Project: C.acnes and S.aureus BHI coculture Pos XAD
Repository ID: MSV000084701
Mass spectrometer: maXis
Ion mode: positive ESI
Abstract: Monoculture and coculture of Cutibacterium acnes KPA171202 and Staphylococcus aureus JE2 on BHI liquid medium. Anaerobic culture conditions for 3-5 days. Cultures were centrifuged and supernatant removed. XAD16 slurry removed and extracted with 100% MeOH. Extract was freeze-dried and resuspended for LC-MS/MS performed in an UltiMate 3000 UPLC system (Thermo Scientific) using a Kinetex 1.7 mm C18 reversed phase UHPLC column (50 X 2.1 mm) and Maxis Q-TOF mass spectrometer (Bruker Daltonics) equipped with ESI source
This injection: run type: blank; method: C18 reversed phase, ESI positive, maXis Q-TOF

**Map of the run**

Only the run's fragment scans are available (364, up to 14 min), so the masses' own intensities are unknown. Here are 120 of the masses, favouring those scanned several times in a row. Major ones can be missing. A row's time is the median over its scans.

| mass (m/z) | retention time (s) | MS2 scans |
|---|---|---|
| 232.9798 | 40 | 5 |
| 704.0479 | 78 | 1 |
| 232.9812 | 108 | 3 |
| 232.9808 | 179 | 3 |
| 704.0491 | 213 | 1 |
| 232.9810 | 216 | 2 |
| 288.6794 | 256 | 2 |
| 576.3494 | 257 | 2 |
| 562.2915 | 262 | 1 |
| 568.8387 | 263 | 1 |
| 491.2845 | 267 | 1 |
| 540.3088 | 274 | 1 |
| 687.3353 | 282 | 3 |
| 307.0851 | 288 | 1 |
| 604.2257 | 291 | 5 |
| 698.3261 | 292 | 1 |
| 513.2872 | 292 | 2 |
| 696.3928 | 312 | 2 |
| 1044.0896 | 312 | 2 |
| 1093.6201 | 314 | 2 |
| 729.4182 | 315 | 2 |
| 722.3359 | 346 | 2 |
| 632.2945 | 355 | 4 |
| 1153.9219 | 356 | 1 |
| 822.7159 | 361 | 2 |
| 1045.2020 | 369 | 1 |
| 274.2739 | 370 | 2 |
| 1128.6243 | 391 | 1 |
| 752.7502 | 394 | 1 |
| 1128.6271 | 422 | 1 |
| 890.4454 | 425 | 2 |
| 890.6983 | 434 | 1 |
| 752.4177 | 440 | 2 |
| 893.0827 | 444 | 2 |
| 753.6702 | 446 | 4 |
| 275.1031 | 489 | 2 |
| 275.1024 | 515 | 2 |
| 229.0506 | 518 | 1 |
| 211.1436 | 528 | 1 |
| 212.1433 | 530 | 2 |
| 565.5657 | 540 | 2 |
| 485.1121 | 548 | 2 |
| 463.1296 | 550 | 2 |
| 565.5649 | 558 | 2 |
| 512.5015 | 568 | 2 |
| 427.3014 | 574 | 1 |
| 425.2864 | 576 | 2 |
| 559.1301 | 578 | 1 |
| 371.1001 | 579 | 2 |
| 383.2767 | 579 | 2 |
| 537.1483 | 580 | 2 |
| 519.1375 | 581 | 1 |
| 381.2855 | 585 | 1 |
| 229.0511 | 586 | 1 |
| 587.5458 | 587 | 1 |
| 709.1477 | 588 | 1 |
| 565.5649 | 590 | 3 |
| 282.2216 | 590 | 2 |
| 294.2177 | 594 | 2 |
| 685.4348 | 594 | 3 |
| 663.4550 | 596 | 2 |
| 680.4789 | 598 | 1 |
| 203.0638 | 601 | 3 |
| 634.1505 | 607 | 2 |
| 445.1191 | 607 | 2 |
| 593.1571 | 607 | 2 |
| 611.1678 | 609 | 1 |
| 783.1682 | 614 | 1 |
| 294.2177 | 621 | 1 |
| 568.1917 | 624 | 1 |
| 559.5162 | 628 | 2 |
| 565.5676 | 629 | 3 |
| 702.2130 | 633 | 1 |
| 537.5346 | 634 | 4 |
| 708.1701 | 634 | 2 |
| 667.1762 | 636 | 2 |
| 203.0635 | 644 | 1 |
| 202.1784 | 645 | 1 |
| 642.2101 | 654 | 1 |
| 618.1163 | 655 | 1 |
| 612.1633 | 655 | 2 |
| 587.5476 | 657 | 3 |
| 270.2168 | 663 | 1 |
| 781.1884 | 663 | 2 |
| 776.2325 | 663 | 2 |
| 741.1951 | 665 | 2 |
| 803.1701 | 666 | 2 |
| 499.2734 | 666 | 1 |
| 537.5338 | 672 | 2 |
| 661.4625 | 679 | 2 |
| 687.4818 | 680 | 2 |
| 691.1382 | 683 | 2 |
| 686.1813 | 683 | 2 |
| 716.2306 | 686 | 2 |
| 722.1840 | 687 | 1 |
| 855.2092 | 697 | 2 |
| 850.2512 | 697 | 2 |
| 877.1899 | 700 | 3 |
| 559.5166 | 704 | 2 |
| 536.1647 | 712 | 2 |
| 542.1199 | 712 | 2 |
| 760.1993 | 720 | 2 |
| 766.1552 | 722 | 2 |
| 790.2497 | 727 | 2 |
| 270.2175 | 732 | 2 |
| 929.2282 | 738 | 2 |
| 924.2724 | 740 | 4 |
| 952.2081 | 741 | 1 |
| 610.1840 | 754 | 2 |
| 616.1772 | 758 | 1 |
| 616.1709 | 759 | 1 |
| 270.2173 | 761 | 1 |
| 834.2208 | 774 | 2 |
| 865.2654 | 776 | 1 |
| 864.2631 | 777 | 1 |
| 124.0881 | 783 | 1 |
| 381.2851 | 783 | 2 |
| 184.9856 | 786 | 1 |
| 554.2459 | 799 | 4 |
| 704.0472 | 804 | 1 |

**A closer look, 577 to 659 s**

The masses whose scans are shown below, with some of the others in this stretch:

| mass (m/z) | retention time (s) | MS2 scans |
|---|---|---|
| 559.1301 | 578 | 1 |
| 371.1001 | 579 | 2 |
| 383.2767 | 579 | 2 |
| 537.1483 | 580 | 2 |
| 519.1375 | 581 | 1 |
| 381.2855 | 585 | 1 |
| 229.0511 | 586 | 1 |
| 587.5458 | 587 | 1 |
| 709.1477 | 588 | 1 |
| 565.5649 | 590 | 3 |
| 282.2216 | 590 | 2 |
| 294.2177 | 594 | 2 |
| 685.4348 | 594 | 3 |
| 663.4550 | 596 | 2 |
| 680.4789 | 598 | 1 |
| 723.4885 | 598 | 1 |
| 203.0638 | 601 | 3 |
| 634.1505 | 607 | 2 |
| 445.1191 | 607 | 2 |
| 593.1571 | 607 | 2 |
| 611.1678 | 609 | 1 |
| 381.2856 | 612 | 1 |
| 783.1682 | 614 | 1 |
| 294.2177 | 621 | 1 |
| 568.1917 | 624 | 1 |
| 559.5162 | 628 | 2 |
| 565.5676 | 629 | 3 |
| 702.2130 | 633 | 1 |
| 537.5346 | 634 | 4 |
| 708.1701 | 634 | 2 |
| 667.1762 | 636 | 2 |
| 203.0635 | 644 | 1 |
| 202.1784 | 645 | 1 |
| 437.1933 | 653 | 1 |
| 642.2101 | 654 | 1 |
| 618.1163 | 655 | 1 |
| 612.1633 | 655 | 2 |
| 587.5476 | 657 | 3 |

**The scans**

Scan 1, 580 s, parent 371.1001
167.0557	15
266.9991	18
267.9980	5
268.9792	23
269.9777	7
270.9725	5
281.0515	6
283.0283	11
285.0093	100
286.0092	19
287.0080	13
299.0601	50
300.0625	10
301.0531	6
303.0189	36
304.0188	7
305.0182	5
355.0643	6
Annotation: Likely siloxane background ion.

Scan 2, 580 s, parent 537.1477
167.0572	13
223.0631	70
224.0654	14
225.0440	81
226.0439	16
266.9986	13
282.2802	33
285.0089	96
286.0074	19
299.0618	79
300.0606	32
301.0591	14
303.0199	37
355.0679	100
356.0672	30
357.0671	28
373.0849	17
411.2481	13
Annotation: Likely siloxane background ion.

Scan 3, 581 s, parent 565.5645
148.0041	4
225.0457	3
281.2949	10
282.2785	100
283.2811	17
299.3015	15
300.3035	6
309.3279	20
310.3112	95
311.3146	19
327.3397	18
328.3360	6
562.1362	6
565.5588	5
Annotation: Tentative composition C36H73N2O2+. This spectrum alone may not be enough to confirm it.
Annotated peaks: 565.5588: C36H73N2O2+ precursor; 310.3112: C20H40NO+; 282.2785: C18H36NO+; 281.2949: C18H37N2+
Candidates for C36H72N2O2 [M+H]+, with the chance of each: N-[2-(hexadecanoylamino)ethyl]octadecanamide, CCCCCCCCCCCCCCCCCC(=O)NCCNC(=O)CCCCCCCCCCCCCCC 0.11; CCCCCCCCCCCCCCCC(=O)NCCN(CC)C(=O)CCCCCCCCCCCCCCC (in silico) 0.05; other 0.84

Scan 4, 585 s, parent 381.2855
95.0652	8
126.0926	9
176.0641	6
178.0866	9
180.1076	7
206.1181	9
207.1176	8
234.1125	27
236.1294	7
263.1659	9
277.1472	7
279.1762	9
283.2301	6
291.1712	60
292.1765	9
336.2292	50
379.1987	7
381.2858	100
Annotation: Tentative composition C20H37N4O3+. A better scan would help confirm this.

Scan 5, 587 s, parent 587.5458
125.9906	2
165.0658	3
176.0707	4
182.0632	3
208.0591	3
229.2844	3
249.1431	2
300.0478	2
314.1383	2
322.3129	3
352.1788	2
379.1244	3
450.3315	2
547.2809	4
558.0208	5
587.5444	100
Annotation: Composition C36H72N2NaO2+; not identified further. Another ion of the same compound would help confirm this.

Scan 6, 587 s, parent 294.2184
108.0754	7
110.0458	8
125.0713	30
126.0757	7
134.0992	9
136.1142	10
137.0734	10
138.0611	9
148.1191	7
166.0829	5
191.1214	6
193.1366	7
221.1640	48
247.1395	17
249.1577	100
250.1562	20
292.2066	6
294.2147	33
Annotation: Tentative composition C16H28N3O2+. A better scan would help confirm this.
Annotated peaks: 294.2147: C16H28N3O2+ precursor; 249.1577: C14H21N2O2+ (loss of C2H7N); 221.1640: C13H21N2O+ (loss of C3H7NO); 125.0713: C6H9N2O+

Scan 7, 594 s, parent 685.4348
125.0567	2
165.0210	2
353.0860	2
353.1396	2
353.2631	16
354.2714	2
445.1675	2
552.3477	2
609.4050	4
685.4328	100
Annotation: Composition C42H63NaO4P+; not identified further. Another ion of the same compound would help confirm this.

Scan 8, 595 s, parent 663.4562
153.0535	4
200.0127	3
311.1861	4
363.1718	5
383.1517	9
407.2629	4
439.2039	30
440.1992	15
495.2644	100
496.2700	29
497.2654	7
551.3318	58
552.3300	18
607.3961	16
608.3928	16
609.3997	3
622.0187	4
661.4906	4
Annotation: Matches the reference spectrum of Tris(2,4-di-tert-butylphenyl)phosphate. Formula C42H63O4P, ion [M+H]+, structure CC(C)(C)c1ccc(OP(=O)(Oc2ccc(C(C)(C)C)cc2C(C)(C)C)Oc2ccc(C(C)(C)C)cc2C(C)(C)C)c(C(C)(C)C)c1. Compound class: Organic acids and derivatives / Organic phosphoric acids and derivatives.
Annotated peaks: 495.2644: C30H40O4P+; 439.2039: C26H32O4P+

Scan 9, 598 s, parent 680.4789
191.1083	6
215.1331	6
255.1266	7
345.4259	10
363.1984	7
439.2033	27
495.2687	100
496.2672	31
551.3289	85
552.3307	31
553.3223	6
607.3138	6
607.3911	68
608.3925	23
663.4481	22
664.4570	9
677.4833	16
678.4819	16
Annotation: Elutes with scan 8, and the two masses fit one molecule, C42H63O4P, as [M+H]+ there and [M+NH4]+ here. That would make the ion C42H67NO4P+.

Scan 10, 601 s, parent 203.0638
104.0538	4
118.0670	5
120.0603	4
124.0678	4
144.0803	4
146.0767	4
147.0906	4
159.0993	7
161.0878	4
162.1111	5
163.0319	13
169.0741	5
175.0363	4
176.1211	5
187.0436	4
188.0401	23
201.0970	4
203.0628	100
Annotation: Tentative composition C11H11N2S+.

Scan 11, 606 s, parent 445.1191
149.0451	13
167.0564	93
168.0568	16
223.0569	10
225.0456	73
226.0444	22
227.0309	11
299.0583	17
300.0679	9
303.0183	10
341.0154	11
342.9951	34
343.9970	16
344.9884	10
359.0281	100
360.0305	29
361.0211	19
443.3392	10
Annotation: Likely siloxane background ion.

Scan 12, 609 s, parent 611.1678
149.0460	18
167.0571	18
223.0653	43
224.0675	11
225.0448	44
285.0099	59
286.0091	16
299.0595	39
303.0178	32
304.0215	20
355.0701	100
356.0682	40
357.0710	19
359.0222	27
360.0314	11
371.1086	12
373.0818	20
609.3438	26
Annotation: Likely siloxane background ion.

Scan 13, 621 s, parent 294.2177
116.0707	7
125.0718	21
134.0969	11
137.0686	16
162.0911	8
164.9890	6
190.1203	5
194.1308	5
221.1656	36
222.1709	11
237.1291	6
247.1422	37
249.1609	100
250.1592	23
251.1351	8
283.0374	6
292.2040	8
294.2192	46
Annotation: Mass differences fit C2H7N to 249.1609. By mass alone: 134.0969 C9H12N+, 116.0707 C5H10NO2+. No confident formula. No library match.

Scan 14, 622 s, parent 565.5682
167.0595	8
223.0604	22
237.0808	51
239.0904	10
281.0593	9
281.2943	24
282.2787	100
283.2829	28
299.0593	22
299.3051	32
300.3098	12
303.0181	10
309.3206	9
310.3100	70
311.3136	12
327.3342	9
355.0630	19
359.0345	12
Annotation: Tentatively N-[2-(hexadecanoylamino)ethyl]octadecanamide, CCCCCCCCCCCCCCCCCC(=O)NCCNC(=O)CCCCCCCCCCCCCCC or a related isomer (C36H72N2O2, [M+H]+). A better scan would help confirm this.
Annotated peaks: 327.3342: C20H43N2O+; 310.3100: C20H40NO+; 299.3051: C18H39N2O+; 282.2787: C18H36NO+; 281.2943: C18H37N2+

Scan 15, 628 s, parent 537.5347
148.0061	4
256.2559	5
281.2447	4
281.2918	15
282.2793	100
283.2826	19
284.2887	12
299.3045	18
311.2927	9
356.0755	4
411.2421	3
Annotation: Tentatively N-[2-(hexadecanoylamino)ethyl]hexadecanamide, CCCCCCCCCCCCCCCC(=O)NCCNC(=O)CCCCCCCCCCCCCCC or a related isomer (C34H68N2O2, [M+H]+). A better scan would help confirm this.
Annotated peaks: 311.2927: C20H39O2+; 299.3045: C18H39N2O+; 282.2793: C18H36NO+

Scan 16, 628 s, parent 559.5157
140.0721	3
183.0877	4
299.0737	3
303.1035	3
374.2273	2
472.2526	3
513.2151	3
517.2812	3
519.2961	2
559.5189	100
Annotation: Composition C34H68N2NaO2+; not identified further. Another ion of the same compound would help confirm this.

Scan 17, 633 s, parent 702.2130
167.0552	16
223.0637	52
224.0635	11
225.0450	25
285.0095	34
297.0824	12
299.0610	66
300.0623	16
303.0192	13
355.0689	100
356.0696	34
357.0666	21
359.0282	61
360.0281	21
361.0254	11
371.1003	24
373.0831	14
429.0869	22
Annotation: Likely siloxane background ion.

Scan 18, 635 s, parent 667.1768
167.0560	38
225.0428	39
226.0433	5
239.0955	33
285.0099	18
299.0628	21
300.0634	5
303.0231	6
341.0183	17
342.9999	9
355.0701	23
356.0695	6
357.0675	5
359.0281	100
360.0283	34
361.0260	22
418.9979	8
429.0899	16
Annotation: Likely siloxane background ion.

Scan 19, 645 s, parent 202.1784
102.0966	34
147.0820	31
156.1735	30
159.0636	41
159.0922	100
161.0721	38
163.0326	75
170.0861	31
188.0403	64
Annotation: Tentative composition C11H24NO2+. A better scan would help confirm this. Some main peaks are unassigned, so the spectrum may be mixed.

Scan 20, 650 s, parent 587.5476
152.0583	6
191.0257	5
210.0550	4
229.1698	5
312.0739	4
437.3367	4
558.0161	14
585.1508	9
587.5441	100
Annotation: Tentative composition C36H72N2NaO2+. Another ion of the same compound would help confirm this.

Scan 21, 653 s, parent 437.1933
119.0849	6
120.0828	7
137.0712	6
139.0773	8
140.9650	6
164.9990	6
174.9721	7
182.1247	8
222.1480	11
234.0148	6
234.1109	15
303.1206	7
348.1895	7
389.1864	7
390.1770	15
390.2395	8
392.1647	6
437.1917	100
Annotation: By mass alone: 119.0849 C9H11+. No confident formula. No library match.

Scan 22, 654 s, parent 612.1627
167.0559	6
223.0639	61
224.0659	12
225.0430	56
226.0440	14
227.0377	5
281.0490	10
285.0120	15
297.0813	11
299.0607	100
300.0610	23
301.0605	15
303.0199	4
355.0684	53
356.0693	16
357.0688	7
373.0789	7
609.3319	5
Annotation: Likely siloxane background ion.

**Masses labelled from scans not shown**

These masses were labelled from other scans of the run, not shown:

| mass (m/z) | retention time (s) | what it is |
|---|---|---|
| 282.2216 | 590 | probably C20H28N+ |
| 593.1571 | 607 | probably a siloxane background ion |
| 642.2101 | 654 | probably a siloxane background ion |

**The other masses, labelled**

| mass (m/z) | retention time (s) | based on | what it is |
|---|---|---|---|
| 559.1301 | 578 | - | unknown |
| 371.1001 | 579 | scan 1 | probably a siloxane background ion |
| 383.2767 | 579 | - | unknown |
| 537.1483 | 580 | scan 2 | probably a siloxane background ion |
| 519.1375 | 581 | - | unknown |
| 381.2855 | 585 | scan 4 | tentatively C20H37N4O3+ |
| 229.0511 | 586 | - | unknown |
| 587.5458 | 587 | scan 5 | probably C36H72N2NaO2+ |
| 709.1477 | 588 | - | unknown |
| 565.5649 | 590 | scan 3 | tentatively C36H73N2O2+ |
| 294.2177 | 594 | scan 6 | tentatively C16H28N3O2+ |
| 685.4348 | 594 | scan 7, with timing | probably [M+Na]+ of the molecule that gives 663.4550 (putatively Tris(2,4-di-tert-butylphenyl)phosphate), usually a lab contaminant |
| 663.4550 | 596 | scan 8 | putatively Tris(2,4-di-tert-butylphenyl)phosphate, C42H63O4P [M+H]+, usually a lab contaminant |
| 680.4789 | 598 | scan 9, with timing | probably [M+NH4]+ of the molecule that gives 663.4550 (putatively Tris(2,4-di-tert-butylphenyl)phosphate), usually a lab contaminant |
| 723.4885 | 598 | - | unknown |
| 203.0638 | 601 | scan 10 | tentatively C11H11N2S+ |
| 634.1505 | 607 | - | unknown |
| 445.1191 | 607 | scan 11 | probably a siloxane background ion |
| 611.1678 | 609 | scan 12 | probably a siloxane background ion |
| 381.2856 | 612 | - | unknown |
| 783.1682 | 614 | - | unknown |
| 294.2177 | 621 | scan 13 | unknown |
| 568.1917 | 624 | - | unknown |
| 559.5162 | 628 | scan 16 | probably C34H68N2NaO2+ |
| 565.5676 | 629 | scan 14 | tentatively N-[2-(hexadecanoylamino)ethyl]octadecanamide or an isomer, C36H72N2O2 [M+H]+, usually a lab contaminant |
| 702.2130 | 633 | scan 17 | probably a siloxane background ion |
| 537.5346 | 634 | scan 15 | tentatively N-[2-(hexadecanoylamino)ethyl]hexadecanamide or an isomer, C34H68N2O2 [M+H]+, usually a lab contaminant |
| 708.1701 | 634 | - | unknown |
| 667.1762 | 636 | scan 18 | probably a siloxane background ion |
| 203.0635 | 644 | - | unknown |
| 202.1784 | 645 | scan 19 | tentatively C11H24NO2+ (the spectrum may be mixed) |
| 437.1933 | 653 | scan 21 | unknown |
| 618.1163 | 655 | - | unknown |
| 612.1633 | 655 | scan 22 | probably a siloxane background ion |
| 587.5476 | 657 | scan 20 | tentatively C36H72N2NaO2+ |

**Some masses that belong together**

- At 596 s, 3 masses probably come from one molecule, putatively Tris(2,4-di-tert-butylphenyl)phosphate (C42H63O4P), usually a lab contaminant: 663.4550 [M+H]+, 685.4348 [M+Na]+ and 680.4789 [M+NH4]+.